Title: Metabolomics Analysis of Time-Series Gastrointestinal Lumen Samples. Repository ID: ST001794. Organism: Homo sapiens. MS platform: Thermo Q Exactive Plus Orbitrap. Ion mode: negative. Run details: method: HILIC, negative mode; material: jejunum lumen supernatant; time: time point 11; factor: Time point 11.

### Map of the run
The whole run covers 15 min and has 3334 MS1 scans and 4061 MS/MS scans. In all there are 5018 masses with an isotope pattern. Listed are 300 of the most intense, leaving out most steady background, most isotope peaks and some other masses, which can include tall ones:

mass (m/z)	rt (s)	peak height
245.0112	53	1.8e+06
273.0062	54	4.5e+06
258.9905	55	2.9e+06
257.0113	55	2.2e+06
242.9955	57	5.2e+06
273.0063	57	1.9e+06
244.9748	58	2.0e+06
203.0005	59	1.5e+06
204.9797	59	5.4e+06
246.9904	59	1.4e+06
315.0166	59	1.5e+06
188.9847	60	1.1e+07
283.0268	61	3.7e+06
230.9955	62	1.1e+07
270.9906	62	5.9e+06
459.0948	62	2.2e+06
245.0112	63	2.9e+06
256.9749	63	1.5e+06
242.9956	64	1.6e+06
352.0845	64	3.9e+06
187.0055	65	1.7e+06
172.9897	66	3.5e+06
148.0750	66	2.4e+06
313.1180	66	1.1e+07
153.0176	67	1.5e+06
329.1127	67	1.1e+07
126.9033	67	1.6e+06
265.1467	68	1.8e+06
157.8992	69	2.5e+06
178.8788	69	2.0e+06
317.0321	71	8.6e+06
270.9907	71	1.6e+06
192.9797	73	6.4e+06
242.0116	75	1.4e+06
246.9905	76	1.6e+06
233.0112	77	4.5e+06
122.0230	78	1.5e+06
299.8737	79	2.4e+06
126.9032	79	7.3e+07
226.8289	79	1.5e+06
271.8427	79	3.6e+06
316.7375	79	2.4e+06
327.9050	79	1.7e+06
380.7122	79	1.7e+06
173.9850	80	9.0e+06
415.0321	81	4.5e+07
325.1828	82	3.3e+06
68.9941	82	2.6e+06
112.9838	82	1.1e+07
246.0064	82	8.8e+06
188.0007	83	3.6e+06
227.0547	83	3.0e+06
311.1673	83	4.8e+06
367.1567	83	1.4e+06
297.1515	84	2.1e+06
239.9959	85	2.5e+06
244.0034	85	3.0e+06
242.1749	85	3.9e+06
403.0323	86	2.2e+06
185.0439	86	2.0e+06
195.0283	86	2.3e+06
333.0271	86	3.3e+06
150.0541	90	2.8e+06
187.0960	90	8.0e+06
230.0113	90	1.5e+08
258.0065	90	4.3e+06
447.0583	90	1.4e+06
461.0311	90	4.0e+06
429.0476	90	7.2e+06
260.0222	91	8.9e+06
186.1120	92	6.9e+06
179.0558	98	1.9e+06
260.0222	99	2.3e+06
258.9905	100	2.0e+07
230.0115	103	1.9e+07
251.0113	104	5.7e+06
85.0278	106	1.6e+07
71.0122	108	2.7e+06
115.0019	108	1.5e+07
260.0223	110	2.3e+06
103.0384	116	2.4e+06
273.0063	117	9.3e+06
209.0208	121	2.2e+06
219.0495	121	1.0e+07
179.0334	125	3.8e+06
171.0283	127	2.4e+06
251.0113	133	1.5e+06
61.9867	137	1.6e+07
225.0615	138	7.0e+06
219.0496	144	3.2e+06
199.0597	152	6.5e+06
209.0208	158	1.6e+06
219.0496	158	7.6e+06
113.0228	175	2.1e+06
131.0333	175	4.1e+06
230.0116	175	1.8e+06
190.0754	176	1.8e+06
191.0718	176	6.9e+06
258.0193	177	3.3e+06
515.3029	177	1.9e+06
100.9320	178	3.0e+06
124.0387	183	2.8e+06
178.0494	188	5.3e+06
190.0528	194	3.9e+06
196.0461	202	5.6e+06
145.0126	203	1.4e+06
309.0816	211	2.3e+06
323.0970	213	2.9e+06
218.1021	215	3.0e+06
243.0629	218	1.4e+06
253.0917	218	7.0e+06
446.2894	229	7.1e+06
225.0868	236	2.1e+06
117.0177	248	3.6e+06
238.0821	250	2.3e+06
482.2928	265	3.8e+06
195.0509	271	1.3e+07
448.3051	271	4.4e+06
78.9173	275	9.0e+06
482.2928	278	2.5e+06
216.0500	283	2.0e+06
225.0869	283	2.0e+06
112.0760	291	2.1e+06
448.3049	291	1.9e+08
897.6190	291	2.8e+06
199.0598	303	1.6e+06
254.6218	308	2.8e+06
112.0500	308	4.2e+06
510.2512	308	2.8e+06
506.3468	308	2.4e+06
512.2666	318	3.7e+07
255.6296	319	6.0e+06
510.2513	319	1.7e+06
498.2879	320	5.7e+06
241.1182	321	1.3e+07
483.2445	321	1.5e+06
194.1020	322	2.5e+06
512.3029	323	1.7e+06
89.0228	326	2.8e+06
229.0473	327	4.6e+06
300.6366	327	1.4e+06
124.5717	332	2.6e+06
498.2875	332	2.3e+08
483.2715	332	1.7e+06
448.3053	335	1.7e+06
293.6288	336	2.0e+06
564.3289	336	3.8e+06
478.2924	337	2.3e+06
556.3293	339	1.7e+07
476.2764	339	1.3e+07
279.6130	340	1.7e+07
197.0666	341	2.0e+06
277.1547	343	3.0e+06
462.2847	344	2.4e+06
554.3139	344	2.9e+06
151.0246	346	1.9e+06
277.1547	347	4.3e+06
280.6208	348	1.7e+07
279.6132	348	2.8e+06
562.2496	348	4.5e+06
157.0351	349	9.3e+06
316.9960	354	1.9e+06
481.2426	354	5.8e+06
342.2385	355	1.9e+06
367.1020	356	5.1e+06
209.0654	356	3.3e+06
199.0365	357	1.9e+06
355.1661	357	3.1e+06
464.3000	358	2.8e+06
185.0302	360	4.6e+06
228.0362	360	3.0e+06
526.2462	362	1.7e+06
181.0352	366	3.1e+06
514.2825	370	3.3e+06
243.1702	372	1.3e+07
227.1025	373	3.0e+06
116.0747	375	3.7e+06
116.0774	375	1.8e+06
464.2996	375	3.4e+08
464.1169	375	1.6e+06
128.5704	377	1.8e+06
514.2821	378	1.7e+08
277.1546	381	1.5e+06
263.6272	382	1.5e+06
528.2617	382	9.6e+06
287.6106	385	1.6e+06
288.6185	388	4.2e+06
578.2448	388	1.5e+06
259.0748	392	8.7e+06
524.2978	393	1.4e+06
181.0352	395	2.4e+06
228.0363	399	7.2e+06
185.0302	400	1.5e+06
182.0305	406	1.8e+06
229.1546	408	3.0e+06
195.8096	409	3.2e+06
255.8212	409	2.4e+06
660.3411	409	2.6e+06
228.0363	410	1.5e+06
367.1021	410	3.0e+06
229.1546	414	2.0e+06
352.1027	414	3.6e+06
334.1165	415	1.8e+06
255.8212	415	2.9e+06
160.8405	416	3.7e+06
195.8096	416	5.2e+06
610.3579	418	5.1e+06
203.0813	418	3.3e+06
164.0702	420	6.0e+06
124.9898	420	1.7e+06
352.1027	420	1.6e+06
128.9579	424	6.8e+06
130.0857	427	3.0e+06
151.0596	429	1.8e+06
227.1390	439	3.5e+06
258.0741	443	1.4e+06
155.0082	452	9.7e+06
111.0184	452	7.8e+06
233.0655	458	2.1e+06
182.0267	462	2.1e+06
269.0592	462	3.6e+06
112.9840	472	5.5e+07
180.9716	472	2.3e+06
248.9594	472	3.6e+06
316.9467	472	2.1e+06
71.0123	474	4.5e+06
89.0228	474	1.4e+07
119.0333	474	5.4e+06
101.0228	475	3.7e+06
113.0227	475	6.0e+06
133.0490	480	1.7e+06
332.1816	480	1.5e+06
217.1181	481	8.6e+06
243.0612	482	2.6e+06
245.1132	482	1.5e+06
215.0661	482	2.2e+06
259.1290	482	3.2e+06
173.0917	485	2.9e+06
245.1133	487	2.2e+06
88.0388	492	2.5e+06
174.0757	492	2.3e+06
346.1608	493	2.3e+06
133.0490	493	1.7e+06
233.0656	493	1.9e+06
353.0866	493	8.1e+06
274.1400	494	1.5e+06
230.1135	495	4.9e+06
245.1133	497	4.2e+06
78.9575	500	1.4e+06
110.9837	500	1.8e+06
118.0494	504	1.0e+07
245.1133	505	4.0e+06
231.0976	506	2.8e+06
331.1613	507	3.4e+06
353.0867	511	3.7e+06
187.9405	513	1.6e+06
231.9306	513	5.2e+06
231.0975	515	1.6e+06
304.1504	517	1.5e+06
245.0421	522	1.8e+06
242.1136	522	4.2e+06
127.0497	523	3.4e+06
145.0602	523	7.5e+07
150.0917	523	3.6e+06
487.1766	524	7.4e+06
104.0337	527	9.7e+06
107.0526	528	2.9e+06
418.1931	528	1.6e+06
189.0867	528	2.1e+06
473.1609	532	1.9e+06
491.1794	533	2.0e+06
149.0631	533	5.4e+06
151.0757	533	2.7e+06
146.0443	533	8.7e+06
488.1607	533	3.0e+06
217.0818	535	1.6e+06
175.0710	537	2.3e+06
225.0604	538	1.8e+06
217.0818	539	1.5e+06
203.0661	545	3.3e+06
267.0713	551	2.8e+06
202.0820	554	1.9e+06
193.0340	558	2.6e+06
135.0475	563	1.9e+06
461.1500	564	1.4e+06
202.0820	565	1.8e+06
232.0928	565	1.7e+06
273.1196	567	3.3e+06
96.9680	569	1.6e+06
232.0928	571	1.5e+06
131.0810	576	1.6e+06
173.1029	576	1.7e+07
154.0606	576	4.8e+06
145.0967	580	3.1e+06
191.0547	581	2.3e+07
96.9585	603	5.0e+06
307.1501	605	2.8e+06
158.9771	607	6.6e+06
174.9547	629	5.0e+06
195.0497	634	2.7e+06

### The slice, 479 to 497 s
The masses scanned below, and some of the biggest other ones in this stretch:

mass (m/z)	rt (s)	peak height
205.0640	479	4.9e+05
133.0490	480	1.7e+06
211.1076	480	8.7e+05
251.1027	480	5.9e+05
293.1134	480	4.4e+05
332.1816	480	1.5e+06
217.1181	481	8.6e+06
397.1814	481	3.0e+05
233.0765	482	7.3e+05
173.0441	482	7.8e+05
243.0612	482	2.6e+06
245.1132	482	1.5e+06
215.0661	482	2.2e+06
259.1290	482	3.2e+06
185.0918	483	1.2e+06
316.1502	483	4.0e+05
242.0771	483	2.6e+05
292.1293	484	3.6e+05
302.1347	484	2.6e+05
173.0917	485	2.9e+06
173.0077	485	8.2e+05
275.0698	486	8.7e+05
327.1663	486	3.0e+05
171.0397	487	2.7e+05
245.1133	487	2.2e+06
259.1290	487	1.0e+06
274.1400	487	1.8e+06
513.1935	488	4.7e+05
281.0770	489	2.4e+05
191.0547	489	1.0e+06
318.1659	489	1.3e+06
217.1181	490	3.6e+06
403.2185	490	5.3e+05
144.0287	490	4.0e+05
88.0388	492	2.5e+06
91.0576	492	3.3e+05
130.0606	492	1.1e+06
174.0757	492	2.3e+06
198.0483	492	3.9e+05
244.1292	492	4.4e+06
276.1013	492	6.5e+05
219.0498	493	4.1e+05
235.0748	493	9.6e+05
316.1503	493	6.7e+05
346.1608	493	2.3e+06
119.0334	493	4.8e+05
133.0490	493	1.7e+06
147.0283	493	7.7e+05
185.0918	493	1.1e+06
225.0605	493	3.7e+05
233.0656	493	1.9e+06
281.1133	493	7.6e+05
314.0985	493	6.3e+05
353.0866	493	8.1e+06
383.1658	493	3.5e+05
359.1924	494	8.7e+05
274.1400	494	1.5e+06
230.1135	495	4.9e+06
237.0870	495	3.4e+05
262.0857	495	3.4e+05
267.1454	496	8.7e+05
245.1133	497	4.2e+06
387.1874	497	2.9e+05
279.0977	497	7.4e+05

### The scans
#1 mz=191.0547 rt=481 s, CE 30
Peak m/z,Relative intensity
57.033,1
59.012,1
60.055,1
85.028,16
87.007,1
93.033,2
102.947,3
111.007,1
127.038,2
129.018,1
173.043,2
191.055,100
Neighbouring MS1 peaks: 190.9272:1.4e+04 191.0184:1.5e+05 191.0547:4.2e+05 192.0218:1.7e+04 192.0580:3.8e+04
[M-H]-, C7H12O6, O=C(O)C1(O)CC(O)C(O)C(O)C1, Quinic acid [level 2].
Peak formulas, by exact mass: m/z 85.028 C4H5O2- (C3H6O4 lost) | m/z 87.007 C3H3O3- (C4H8O3 lost) | m/z 93.033 C6H5O- | m/z 127.038 C6H7O3- (CH2O2 + H2O lost) | m/z 173.043 C7H9O5- (H2O lost) | m/z 191.055 C7H11O6- precursor

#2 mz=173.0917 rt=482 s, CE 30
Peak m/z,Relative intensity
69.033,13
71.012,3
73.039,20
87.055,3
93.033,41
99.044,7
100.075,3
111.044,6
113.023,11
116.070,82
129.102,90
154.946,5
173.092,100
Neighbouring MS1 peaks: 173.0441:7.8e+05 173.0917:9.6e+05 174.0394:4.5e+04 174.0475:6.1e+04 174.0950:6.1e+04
Tentative: Gly-Val (C7H14N2O3, [M-H]-), C(N=C(O)CN)(C(=O)O)C(C)C, or a close isomer.
Peak formulas, by exact mass: m/z 73.039 C2H5N2O- (C5H8O2 lost) | m/z 100.075 C5H10NO- (C2H3NO2 lost) | m/z 116.070 C5H10NO2- (C2H3NO lost) | m/z 129.102 C6H13N2O- (CO2 lost) | m/z 173.092 C7H13N2O3- precursor

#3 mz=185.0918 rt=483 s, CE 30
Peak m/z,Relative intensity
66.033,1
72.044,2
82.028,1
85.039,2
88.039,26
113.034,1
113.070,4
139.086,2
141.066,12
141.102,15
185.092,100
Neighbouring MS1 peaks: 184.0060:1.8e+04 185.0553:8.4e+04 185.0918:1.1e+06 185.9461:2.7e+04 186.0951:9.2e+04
The ion is C8H13N2O3-. Estimated probability 0.99. Class: Carboxylic acids and derivatives.
Peak formulas, by exact mass: m/z 72.044 C3H6NO- (C5H7NO2 lost) | m/z 85.039 C3H5N2O- (C5H8O2 lost) | m/z 88.039 C3H6NO2- (C5H7NO lost) | m/z 113.070 C5H9N2O- (C3H4O2 lost) | m/z 139.086 C7H11N2O- (CH2O2 lost) | m/z 141.066 C6H9N2O2- (C2H4O lost) | m/z 141.102 C7H13N2O- (CO2 lost) | m/z 185.092 C8H13N2O3- precursor

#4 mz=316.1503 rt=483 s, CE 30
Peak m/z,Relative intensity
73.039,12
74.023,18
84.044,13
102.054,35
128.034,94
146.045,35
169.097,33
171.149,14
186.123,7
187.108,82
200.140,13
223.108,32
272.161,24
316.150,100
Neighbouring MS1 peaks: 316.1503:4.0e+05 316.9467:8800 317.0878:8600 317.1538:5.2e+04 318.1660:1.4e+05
Ion C13H22N3O6-, likely [M-H]- of C13H23N3O6; structure open. Estimated probability 0.99.
Peak formulas, by exact mass: m/z 73.039 C2H5N2O- | m/z 74.023 C2H4NO2- | m/z 84.044 C4H6NO- | m/z 102.054 C4H8NO2- | m/z 128.034 C5H6NO3- (C8H16N2O3 lost) | m/z 146.045 C5H8NO4- (C8H14N2O2 lost) | m/z 169.097 C8H13N2O2- (C5H9NO4 lost) | m/z 171.149 C9H19N2O- (C4H3NO5 lost) | m/z 186.123 C8H16N3O2- (C5H6O4 lost) | m/z 187.108 C8H15N2O3- (C5H7NO3 lost) | m/z 223.108 C11H15N2O3- (C2H7NO3 lost) | m/z 272.161 C12H22N3O4- (CO2 lost) | m/z 316.150 C13H22N3O6- precursor

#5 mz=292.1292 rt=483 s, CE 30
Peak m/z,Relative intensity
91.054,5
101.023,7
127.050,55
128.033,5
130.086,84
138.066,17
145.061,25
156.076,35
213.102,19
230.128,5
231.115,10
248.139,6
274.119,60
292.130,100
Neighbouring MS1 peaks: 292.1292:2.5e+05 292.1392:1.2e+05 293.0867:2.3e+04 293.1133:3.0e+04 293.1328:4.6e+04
[M-H]- of C14H19N3O4; probably Phe-Gln, NC(=O)CCC(NC(=O)C(N)Cc1ccccc1)C(=O)O or a near isomer. Estimated probability 0.86.
Peak formulas, by exact mass: m/z 91.054 C7H7- | m/z 101.023 C4H5O3- (C10H13N3O lost) | m/z 127.050 C5H7N2O2- (C9H11NO2 lost) | m/z 128.033 C5H6NO3- (C9H12N2O lost) | m/z 130.086 C6H12NO2- (C8H6N2O2 lost) | m/z 138.066 C6H8N3O- (C8H10O3 lost) | m/z 145.061 C5H9N2O3- (C9H9NO lost) | m/z 156.076 C6H10N3O2- (C8H8O2 lost) | m/z 213.102 C13H13N2O- (CH5NO3 lost) | m/z 230.128 C13H16N3O- (CH2O3 lost) | m/z 248.139 C13H18N3O2- (CO2 lost) | m/z 274.119 C14H16N3O3- (H2O lost) | m/z 292.130 C14H18N3O4- precursor

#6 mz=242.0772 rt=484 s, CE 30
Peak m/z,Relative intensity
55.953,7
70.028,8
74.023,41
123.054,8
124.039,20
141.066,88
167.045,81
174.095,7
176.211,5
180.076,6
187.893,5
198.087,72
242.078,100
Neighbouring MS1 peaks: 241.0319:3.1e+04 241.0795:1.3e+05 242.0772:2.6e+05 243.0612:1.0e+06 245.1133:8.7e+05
Ion C9H12N3O5-, likely [M-H]- of C9H13N3O5; structure open. Estimated probability 0.99.
Peak formulas, by exact mass: m/z 70.028 C3H4NO- (C6H8N2O4 lost) | m/z 74.023 C2H4NO2- (C7H8N2O3 lost) | m/z 123.054 C6H7N2O- (C3H5NO4 lost) | m/z 124.039 C6H6NO2- (C3H6N2O3 lost) | m/z 141.066 C6H9N2O2- (C3H3NO3 lost) | m/z 167.045 C7H7N2O3- (C2H5NO2 lost) | m/z 180.076 C8H10N3O2- (CH2O3 lost) | m/z 198.087 C8H12N3O3- (CO2 lost) | m/z 242.078 C9H12N3O5- precursor
Possible structures for C9H13N3O5 [M-H]- (probability): O=C(O)CNC(=O)CNC(=O)C1CCC(=O)N1 (in silico): 17% | something else: 83%

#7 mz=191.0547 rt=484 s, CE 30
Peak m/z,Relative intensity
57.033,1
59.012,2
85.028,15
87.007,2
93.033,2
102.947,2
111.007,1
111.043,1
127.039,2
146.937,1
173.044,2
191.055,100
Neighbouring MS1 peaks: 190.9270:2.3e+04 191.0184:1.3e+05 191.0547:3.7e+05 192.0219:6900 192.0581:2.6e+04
Quinic acid, C7H12O6, [M-H]-, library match (level 2). SMILES O=C(O)C1(O)CC(O)C(O)C(O)C1.
Peak formulas, by exact mass: m/z 59.012 C2H3O2- acetate or sugar cross-ring ion | m/z 85.028 C4H5O2- (C3H6O4 lost) | m/z 87.007 C3H3O3- (C4H8O3 lost) | m/z 93.033 C6H5O- | m/z 111.043 C6H7O2- (CH4O4 lost) | m/z 127.039 C6H7O3- (CH2O2 + H2O lost) | m/z 173.044 C7H9O5- (H2O lost) | m/z 191.055 C7H11O6- precursor

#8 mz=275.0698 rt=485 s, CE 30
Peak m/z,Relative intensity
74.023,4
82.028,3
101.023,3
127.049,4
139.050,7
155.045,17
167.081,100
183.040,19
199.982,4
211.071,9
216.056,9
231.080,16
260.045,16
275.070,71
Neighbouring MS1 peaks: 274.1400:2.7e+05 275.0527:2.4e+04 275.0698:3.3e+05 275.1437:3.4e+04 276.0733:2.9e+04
Ion C10H15N2O5S-, likely [M-H]- of C10H16N2O5S; structure open. Estimated probability 0.95. Class: Carboxylic acids and derivatives.
Peak formulas, by exact mass: m/z 74.023 C2H4NO2- | m/z 139.050 C6H7N2O2- (C4H8O3S lost) | m/z 155.045 C6H7N2O3- (C4H8O2S lost) | m/z 167.081 C8H11N2O2- (C2H4O3S lost) | m/z 183.040 C7H7N2O4- (C3H8OS lost) | m/z 211.071 C9H11N2O4- (CH4OS lost) | m/z 231.080 C9H15N2O3S- (CO2 lost) | m/z 260.045 C9H12N2O5S-• | m/z 275.070 C10H15N2O5S- precursor
Possible structures for C10H16N2O5S [M-H]- (probability): CS(=O)CCC(NC(=O)C1CCC(=O)N1)C(=O)O (in silico): 13% | something else: 87%

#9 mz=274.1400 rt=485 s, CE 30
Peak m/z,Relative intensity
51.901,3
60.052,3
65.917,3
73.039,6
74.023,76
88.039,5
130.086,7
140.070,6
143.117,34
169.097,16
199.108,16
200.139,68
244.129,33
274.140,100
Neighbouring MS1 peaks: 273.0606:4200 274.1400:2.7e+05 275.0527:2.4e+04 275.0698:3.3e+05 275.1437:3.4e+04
The ion is C11H20N3O5-. Estimated probability 1.00.
Peak formulas, by exact mass: m/z 73.039 C2H5N2O- | m/z 74.023 C2H4NO2- | m/z 88.039 C3H6NO2- (C8H14N2O3 lost) | m/z 130.086 C6H12NO2- (C5H8N2O3 lost) | m/z 140.070 C7H10NO2- (C4H10N2O3 lost) | m/z 143.117 C7H15N2O- (C4H5NO4 lost) | m/z 169.097 C8H13N2O2- (C3H7NO3 lost) | m/z 199.108 C9H15N2O3- (C2H5NO2 lost) | m/z 200.139 C9H18N3O2- (C2H2O3 lost) | m/z 244.129 C10H18N3O4- (CH2O lost) | m/z 274.140 C11H20N3O5- precursor

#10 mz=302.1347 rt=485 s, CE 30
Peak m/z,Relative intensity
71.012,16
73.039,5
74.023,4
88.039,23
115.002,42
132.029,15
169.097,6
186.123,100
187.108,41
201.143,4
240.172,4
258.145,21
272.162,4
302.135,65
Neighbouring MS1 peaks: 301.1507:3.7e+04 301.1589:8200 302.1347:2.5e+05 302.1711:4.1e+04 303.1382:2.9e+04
The ion is C12H20N3O6-. Estimated probability 1.00.
Peak formulas, by exact mass: m/z 71.012 C3H3O2- | m/z 73.039 C2H5N2O- | m/z 74.023 C2H4NO2- | m/z 88.039 C3H6NO2- | m/z 115.002 C4H3O4- (C8H17N3O2 lost) | m/z 132.029 C4H6NO4- (C8H14N2O2 lost) | m/z 169.097 C8H13N2O2- (C4H7NO4 lost) | m/z 186.123 C8H16N3O2- (C4H4O4 lost) | m/z 187.108 C8H15N2O3- (C4H5NO3 lost) | m/z 258.145 C11H20N3O4- (CO2 lost) | m/z 302.135 C12H20N3O6- precursor

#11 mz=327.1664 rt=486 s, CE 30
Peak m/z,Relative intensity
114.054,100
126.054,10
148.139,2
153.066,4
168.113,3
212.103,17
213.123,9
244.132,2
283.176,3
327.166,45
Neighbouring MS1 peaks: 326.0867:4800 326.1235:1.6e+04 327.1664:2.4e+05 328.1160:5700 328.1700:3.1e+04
Best ion formula, uncertain: C14H23N4O5-. Estimated probability 0.59.
Peak formulas, by exact mass: m/z 114.054 C5H8NO2- | m/z 126.054 C6H8NO2- | m/z 153.066 C7H9N2O2- (C7H14N2O3 lost) | m/z 213.123 C10H17N2O3- (C4H6N2O2 lost) | m/z 327.166 C14H23N4O5- precursor
Possible structures for C14H24N4O5 [M-H]- (probability): CC(N)C(=O)NC(C)C(=O)NC(C)C(=O)N1CCCC1C(=O)O: 22% | Asn-Val-Pro, CC(C)C(NC(=O)C(N)CC(N)=O)C(=O)N1CCCC1C(=O)O: 5% | Val-Asn-Pro, CC(C)C(N)C(=O)NC(CC(N)=O)C(=O)N1CCCC1C(=O)O: 3% | something else: 70%

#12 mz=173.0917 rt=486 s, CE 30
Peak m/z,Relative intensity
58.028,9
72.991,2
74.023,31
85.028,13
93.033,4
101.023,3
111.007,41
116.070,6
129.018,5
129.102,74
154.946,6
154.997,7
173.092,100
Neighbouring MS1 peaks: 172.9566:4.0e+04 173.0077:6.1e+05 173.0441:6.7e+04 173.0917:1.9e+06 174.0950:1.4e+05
Ion C7H13N2O3-, likely [M-H]- of C7H14N2O3; structure open. Estimated probability 0.90.
Peak formulas, by exact mass: m/z 58.028 C2H4NO- (C5H9NO2 lost) | m/z 74.023 C2H4NO2- (C5H9NO lost) | m/z 85.028 C4H5O2- (C3H8N2O lost) | m/z 93.033 C6H5O- | m/z 116.070 C5H10NO2- (C2H3NO lost) | m/z 129.102 C6H13N2O- (CO2 lost) | m/z 173.092 C7H13N2O3- precursor

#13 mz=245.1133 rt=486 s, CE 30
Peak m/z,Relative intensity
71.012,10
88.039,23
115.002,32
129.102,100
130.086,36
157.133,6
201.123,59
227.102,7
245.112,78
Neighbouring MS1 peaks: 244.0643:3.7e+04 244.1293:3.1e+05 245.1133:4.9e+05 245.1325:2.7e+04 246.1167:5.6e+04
The ion is C10H17N2O5-. Estimated probability 1.00.
Peak formulas, by exact mass: m/z 71.012 C3H3O2- (C7H14N2O3 lost) | m/z 88.039 C3H6NO2- (C7H11NO3 lost) | m/z 115.002 C4H3O4- (C6H14N2O lost) | m/z 129.102 C6H13N2O- (C4H4O4 lost) | m/z 130.086 C6H12NO2- (C4H5NO3 lost) | m/z 157.133 C8H17N2O- (C2O4 lost) | m/z 201.123 C9H17N2O3- (CO2 lost) | m/z 227.102 C10H15N2O4- (H2O lost) | m/z 245.112 C10H17N2O5- precursor

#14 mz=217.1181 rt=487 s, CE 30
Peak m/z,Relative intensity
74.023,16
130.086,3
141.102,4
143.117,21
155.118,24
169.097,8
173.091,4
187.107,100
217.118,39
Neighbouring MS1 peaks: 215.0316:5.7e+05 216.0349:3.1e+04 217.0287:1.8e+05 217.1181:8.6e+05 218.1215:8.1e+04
Ion C9H17N2O4-, likely [M-H]- of C9H18N2O4; structure open. Estimated probability 1.00.
Peak formulas, by exact mass: m/z 74.023 C2H4NO2- (C7H13NO2 lost) | m/z 143.117 C7H15N2O- (C2H2O3 lost) | m/z 155.118 C8H15N2O- (CH2O3 lost) | m/z 169.097 C8H13N2O2- (CH4O2 lost) | m/z 173.091 C7H13N2O3- (C2H4O lost) | m/z 187.107 C8H15N2O3- (CH2O lost) | m/z 217.118 C9H17N2O4- precursor
Possible structures for C9H18N2O4 [M-H]- (probability): Leu-Ser, CC(C)CC(N)C(=O)NC(CO)C(=O)O: 16% | isoleucylserine, CCC(C)C(N)C(=O)NC(CO)C(=O)O: 11% | something else: 73%

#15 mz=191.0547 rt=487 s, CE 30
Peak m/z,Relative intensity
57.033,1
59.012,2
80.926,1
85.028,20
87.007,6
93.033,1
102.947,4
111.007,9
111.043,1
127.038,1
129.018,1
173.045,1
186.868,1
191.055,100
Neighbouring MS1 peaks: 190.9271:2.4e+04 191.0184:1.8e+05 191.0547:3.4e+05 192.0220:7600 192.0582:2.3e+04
[M-H]- of C7H12O6. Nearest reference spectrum Quinic acid, C1(O)C(O)CC(O)(C(=O)O)CC1O; the fit is partial, so an isomer is as likely.
Peak formulas, by exact mass: m/z 59.012 C2H3O2- (C5H8O4 lost) | m/z 85.028 C4H5O2- (C3H6O4 lost) | m/z 87.007 C3H3O3- (C4H8O3 lost) | m/z 93.033 C6H5O- | m/z 111.043 C6H7O2- (CH4O4 lost) | m/z 127.038 C6H7O3- (CH2O2 + H2O lost) | m/z 173.045 C7H9O5- (H2O lost) | m/z 191.055 C7H11O6- precursor

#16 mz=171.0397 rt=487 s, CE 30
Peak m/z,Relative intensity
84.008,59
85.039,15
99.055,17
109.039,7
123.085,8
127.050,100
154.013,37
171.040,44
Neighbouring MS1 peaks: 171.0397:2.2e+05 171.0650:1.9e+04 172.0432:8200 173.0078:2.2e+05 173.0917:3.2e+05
Ion C6H7N2O4-, likely [M-H]- of C6H8N2O4; structure open. Estimated probability 0.96.
Peak formulas, by exact mass: m/z 84.008 C3H2NO2- (C3H5NO2 lost) | m/z 85.039 C3H5N2O- (C3H2O3 lost) | m/z 99.055 C4H7N2O- (C2O3 lost) | m/z 109.039 C5H5N2O- (CH2O3 lost) | m/z 127.050 C5H7N2O2- (CO2 lost) | m/z 154.013 C6H4NO4- (NH3 lost) | m/z 171.040 C6H7N2O4- precursor
Possible structures for C6H8N2O4 [M-H]- (probability): 2-amino-3-(5-oxo-2H-1,2-oxazol-3-yl)propanoic acid, NC(Cc1cc(=O)o[nH]1)C(=O)O: 24% | (3-amino-2,5-dioxopyrrolidin-1-yl)acetic acid, NC1CC(=O)N(CC(=O)O)C1=O: 21% | BIOYA, NC(Cn1ccc(=O)o1)C(=O)O: 9% | 3-(5-oxoisoxazolin-4-yl)-L-alanine, NC(Cc1c[nH]oc1=O)C(=O)O: 5% | 2-amino-3-(4-oxo-1,2-oxazol-3-yl)propanoic acid, NC(CC1=NOCC1=O)C(=O)O: 4% | something else: 37%

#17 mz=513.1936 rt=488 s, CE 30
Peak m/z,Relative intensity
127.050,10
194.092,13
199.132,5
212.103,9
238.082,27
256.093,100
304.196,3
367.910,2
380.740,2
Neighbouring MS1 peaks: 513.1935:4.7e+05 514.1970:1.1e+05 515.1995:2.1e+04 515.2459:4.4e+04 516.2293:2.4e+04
Best ion formula, uncertain: C20H29N6O10-. Estimated probability 0.51.
Peak formulas, by exact mass: m/z 127.050 C5H7N2O2- | m/z 194.092 C9H12N3O2- | m/z 199.132 C11H19O3- | m/z 212.103 C9H14N3O3-

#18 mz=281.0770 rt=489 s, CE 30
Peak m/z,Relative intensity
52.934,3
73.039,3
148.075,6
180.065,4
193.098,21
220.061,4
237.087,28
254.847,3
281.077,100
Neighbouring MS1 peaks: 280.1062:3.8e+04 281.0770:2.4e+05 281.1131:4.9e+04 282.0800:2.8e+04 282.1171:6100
Ion C12H13N2O6-, likely [M-H]- of C12H14N2O6; structure open. Estimated probability 0.91.
Peak formulas, by exact mass: m/z 73.039 C2H5N2O- | m/z 148.075 C9H10NO- (C3H3NO5 lost) | m/z 180.065 C9H10NO3- (C3H3NO3 lost) | m/z 193.098 C10H13N2O2- (C2O4 lost) | m/z 220.061 C11H10NO4- (CH3NO2 lost) | m/z 237.087 C11H13N2O4- (CO2 lost) | m/z 281.077 C12H13N2O6- precursor

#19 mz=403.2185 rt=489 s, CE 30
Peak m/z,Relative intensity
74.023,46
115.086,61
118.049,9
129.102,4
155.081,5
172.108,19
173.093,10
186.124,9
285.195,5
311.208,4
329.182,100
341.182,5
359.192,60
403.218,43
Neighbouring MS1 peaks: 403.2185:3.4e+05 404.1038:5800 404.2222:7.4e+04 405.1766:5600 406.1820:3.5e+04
The ion is C17H31N4O7-. Estimated probability 0.99.
Peak formulas, by exact mass: m/z 74.023 C2H4NO2- | m/z 115.086 C5H11N2O- | m/z 118.049 C4H8NO3- | m/z 129.102 C6H13N2O- | m/z 155.081 C7H11N2O2- | m/z 172.108 C7H14N3O2- | m/z 173.093 C7H13N2O3- | m/z 186.124 C8H16N3O2- | m/z 311.208 C15H27N4O3- (C2H4O4 lost) | m/z 341.182 C15H25N4O5- (C2H6O2 lost) | m/z 359.192 C15H27N4O6- (C2H4O lost) | m/z 403.218 C17H31N4O7- precursor

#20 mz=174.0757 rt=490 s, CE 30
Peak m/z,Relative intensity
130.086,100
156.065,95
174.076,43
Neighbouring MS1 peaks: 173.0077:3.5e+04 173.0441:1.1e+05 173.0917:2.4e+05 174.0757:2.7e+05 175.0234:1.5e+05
Ion C7H12NO4-, likely [M-H]- of C7H13NO4; structure open. Estimated probability 0.99. Class: Carboxylic acids and derivatives.
Peak formulas, by exact mass: m/z 130.086 C6H12NO2- (CO2 lost) | m/z 156.065 C7H10NO3- (H2O lost) | m/z 174.076 C7H12NO4- precursor
Possible structures for C7H13NO4 [M-H]- (probability): 2-(dimethylamino)pentanedioic acid, CN(C)C(CCC(=O)O)C(=O)O: 28% | 2-(ethylamino)pentanedioic acid, CCNC(CCC(=O)O)C(=O)O: 10% | something else: 62%

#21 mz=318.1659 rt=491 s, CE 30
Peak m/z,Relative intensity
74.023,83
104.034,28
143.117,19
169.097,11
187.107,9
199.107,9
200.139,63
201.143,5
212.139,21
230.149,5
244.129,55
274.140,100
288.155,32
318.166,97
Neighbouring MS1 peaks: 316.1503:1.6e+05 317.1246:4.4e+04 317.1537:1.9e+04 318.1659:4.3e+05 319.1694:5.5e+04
The ion is C13H24N3O6-. Estimated probability 1.00. Class: Polypeptides.
Peak formulas, by exact mass: m/z 74.023 C2H4NO2- | m/z 104.034 C3H6NO3- | m/z 143.117 C7H15N2O- (C6H9NO5 lost) | m/z 169.097 C8H13N2O2- (C5H11NO4 lost) | m/z 187.107 C8H15N2O3- (C5H9NO3 lost) | m/z 199.107 C9H15N2O3- (C4H9NO3 lost) | m/z 200.139 C9H18N3O2- (C4H6O4 lost) | m/z 212.139 C10H18N3O2- (C3H6O4 lost) | m/z 230.149 C10H20N3O3- (C3H4O3 lost) | m/z 244.129 C10H18N3O4- (C3H6O2 lost) | m/z 288.155 C12H22N3O5- (CH2O lost) | m/z 318.166 C13H24N3O6- precursor

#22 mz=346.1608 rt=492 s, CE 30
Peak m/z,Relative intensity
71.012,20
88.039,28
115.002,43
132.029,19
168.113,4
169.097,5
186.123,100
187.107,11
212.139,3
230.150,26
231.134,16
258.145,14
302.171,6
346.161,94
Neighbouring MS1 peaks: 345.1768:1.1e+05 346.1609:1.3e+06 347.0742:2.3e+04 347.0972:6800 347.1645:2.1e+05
The ion is C14H24N3O7-. Estimated probability 0.99.
Peak formulas, by exact mass: m/z 71.012 C3H3O2- | m/z 88.039 C3H6NO2- | m/z 115.002 C4H3O4- | m/z 132.029 C4H6NO4- | m/z 169.097 C8H13N2O2- (C6H11NO5 lost) | m/z 186.123 C8H16N3O2- (C6H8O5 lost) | m/z 187.107 C8H15N2O3- (C6H9NO4 lost) | m/z 231.134 C10H19N2O4- (C4H5NO3 lost) | m/z 302.171 C13H24N3O5- (CO2 lost) | m/z 346.161 C14H24N3O7- precursor

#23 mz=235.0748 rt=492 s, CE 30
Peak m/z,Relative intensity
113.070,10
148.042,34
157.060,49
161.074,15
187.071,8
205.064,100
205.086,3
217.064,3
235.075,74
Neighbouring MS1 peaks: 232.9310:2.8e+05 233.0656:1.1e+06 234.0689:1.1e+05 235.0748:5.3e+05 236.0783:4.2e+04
[M-H]- of C8H16N2O4S; a weak lead is Serylmethionine, CSCCC(NC(=O)C(N)CO)C(=O)O or something close to it. Estimated probability 0.70.
Peak formulas, by exact mass: m/z 113.070 C5H9N2O- (C3H6O3S lost) | m/z 148.042 C5H10NO2S- (C3H5NO2 lost) | m/z 157.060 C6H9N2O3- (C2H6OS lost) | m/z 161.074 C6H13N2OS- (C2H2O3 lost) | m/z 187.071 C7H11N2O4- (CH4S lost) | m/z 205.064 C7H13N2O3S- (CH2O lost) | m/z 235.075 C8H15N2O4S- precursor

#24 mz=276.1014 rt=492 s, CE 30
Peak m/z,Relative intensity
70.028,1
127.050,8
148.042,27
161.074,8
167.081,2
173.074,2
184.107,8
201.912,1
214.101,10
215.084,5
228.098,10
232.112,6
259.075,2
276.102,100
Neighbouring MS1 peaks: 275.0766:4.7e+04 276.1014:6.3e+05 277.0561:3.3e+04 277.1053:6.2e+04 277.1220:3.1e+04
Ion C10H18N3O4S-, likely [M-H]- of C10H19N3O4S; structure open. Estimated probability 0.99.
Peak formulas, by exact mass: m/z 70.028 C3H4NO- | m/z 127.050 C5H7N2O2- (C5H11NO2S lost) | m/z 148.042 C5H10NO2S- (C5H8N2O2 lost) | m/z 161.074 C6H13N2OS- (C4H5NO3 lost) | m/z 167.081 C8H11N2O2- (C2H7NO2S lost) | m/z 173.074 C7H13N2OS- (C3H5NO3 lost) | m/z 184.107 C8H14N3O2- (C2H4O2S lost) | m/z 214.101 C9H16N3OS- (CH2O3 lost) | m/z 215.084 C9H15N2O2S- (CH3NO2 lost) | m/z 228.098 C9H14N3O4- (CH4S lost) | m/z 232.112 C9H18N3O2S- (CO2 lost) | m/z 259.075 C10H15N2O4S- (NH3 lost) | m/z 276.102 C10H18N3O4S- precursor
Possible structures for C10H19N3O4S [M-H]- (probability): Gln-Met, CSCCC(NC(=O)C(N)CCC(N)=O)C(=O)O: 49% | something else: 51%

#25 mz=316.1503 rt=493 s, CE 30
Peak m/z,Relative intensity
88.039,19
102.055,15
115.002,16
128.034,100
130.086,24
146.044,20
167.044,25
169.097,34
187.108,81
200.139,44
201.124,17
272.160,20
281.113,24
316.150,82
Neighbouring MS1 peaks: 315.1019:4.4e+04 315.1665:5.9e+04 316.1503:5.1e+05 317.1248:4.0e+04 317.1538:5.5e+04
Ion C13H22N3O6-, likely [M-H]- of C13H23N3O6; structure open. Estimated probability 0.90.
Peak formulas, by exact mass: m/z 88.039 C3H6NO2- | m/z 102.055 C4H8NO2- | m/z 115.002 C4H3O4- | m/z 128.034 C5H6NO3- (C8H16N2O3 lost) | m/z 130.086 C6H12NO2- (C7H10N2O4 lost) | m/z 146.044 C5H8NO4- (C8H14N2O2 lost) | m/z 167.044 C7H7N2O3- (C6H15NO3 lost) | m/z 169.097 C8H13N2O2- (C5H9NO4 lost) | m/z 187.108 C8H15N2O3- (C5H7NO3 lost) | m/z 200.139 C9H18N3O2- (C4H4O4 lost) | m/z 201.124 C9H17N2O3- (C4H5NO3 lost) | m/z 272.160 C12H22N3O4- (CO2 lost) | m/z 281.113 C13H17N2O5- (H2O + NH3 lost) | m/z 316.150 C13H22N3O6- precursor
Possible structures for C13H23N3O6 [M-H]- (probability): Leu-Gly-Glu, CC(C)CC(N)C(=O)NCC(=O)NC(CCC(=O)O)C(=O)O: 4% | Gly-Ile-Glu, CCC(C)C(NC(=O)CN)C(=O)NC(CCC(=O)O)C(=O)O: 4% | Gly-Leu-Glu, CC(C)CC(NC(=O)CN)C(=O)NC(CCC(=O)O)C(=O)O: 3% | something else: 89%

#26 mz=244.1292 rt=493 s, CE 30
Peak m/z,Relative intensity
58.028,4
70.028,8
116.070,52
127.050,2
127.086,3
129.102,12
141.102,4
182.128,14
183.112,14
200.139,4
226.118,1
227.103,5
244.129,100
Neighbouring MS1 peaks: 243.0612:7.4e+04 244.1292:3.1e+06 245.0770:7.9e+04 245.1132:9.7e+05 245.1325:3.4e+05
The ion is C10H18N3O4-. Estimated probability 1.00.
Peak formulas, by exact mass: m/z 58.028 C2H4NO- (C8H14N2O3 lost) | m/z 70.028 C3H4NO- (C7H14N2O3 lost) | m/z 116.070 C5H10NO2- (C5H8N2O2 lost) | m/z 127.086 C6H11N2O- (C4H7NO3 lost) | m/z 129.102 C6H13N2O- (C4H5NO3 lost) | m/z 141.102 C7H13N2O- (C3H5NO3 lost) | m/z 182.128 C9H16N3O- (CH2O3 lost) | m/z 183.112 C9H15N2O2- (CH3NO2 lost) | m/z 200.139 C9H18N3O2- (CO2 lost) | m/z 227.103 C10H15N2O4- (NH3 lost) | m/z 244.129 C10H18N3O4- precursor

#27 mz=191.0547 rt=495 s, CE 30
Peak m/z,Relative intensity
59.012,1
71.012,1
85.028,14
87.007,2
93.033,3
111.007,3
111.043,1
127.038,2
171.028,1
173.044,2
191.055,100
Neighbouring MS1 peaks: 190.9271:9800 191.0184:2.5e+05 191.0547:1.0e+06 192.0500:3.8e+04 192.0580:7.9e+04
Neutral formula C7H12O6 ([M-H]-); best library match Quinic acid, SMILES O=C(O)C1(O)CC(O)C(O)C(O)C1.
Peak formulas, by exact mass: m/z 59.012 C2H3O2- acetate or sugar cross-ring ion | m/z 71.012 C3H3O2- (C4H8O4 lost) | m/z 85.028 C4H5O2- (C3H6O4 lost) | m/z 87.007 C3H3O3- (C4H8O3 lost) | m/z 93.033 C6H5O- | m/z 111.043 C6H7O2- (CH4O4 lost) | m/z 127.038 C6H7O3- (CH2O2 + H2O lost) | m/z 173.044 C7H9O5- (H2O lost) | m/z 191.055 C7H11O6- precursor

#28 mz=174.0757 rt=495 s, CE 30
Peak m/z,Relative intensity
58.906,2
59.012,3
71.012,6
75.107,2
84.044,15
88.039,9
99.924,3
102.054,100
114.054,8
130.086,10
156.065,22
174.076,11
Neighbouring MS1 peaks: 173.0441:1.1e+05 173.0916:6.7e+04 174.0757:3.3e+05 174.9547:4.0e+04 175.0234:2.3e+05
Tentatively Spermidic acid, O=C(O)CCCNCCC(=O)O (C7H13NO4, [M-H]-). Estimated probability 0.62.
Peak formulas, by exact mass: m/z 71.012 C3H3O2- (C4H9NO2 lost) | m/z 84.044 C4H6NO- (C3H6O3 lost) | m/z 88.039 C3H6NO2- (C4H6O2 lost) | m/z 102.054 C4H8NO2- (C3H4O2 lost) | m/z 114.054 C5H8NO2- (C2H4O2 lost) | m/z 130.086 C6H12NO2- (CO2 lost) | m/z 156.065 C7H10NO3- (H2O lost) | m/z 174.076 C7H12NO4- precursor
Possible structures for C7H13NO4 [M-H]- (probability): Spermidic acid, O=C(O)CCCNCCC(=O)O: 62% | something else: 38%

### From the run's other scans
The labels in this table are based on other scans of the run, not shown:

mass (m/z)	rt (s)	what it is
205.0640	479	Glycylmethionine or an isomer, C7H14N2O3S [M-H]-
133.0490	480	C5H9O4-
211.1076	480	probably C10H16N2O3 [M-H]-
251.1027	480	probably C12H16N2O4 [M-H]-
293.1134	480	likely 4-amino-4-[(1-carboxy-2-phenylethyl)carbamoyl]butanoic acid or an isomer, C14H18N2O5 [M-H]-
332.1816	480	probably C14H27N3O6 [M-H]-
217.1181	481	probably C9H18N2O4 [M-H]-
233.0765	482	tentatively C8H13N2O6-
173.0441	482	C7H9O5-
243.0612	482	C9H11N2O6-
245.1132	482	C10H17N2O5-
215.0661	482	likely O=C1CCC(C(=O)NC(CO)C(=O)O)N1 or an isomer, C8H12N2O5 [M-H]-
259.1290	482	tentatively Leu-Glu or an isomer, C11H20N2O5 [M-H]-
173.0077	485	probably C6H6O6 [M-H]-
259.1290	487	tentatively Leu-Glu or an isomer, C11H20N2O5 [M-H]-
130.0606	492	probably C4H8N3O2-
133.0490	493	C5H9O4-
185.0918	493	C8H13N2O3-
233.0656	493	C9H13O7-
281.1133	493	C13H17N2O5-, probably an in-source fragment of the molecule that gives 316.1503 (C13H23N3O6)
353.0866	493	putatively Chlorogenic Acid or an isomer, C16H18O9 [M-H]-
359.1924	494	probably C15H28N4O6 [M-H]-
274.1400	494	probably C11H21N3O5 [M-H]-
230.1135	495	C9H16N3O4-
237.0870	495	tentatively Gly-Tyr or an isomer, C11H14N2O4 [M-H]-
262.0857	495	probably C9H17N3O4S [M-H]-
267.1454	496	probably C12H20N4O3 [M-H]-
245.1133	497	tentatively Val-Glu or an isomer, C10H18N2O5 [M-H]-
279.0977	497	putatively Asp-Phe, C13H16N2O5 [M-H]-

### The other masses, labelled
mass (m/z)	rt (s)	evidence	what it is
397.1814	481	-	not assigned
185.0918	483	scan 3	C8H13N2O3-
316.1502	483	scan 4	probably C13H23N3O6 [M-H]-
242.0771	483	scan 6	probably C9H13N3O5 [M-H]-
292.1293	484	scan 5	likely Phe-Gln or an isomer, C14H19N3O4 [M-H]-
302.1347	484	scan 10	C12H20N3O6-
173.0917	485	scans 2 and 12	tentatively Gly-Val or an isomer, C7H14N2O3 [M-H]-
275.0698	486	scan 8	probably C10H16N2O5S [M-H]-
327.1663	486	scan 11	tentatively C14H23N4O5-
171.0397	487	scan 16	probably C6H8N2O4 [M-H]-
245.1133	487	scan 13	C10H17N2O5-
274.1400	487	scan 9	C11H20N3O5-
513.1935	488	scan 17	tentatively C20H29N6O10-
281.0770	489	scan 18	probably C12H14N2O6 [M-H]-
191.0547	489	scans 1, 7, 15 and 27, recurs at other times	putatively Quinic acid, C7H12O6 [M-H]- (perhaps background, or a peak's tail)
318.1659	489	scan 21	C13H24N3O6-
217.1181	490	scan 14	probably C9H18N2O4 [M-H]-
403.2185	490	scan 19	C17H31N4O7-
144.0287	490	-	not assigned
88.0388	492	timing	probably an in-source fragment of the molecule that gives 346.1608 (C14H24N3O7-)
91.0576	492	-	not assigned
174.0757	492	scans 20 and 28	tentatively Spermidic acid, C7H13NO4 [M-H]-
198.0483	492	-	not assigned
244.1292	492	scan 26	C10H18N3O4-
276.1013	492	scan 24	probably C10H19N3O4S [M-H]-
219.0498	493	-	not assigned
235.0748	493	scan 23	tentatively Serylmethionine or an isomer, C8H16N2O4S [M-H]-
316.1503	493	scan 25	probably C13H23N3O6 [M-H]-
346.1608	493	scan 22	C14H24N3O7-
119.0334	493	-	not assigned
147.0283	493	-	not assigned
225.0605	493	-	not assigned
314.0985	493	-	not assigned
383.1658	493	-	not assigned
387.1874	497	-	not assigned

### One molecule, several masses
- At 493 s, 2 masses probably come from one molecule, C13H23N3O6: 316.1503 [M-H]- and 281.1133 fragment.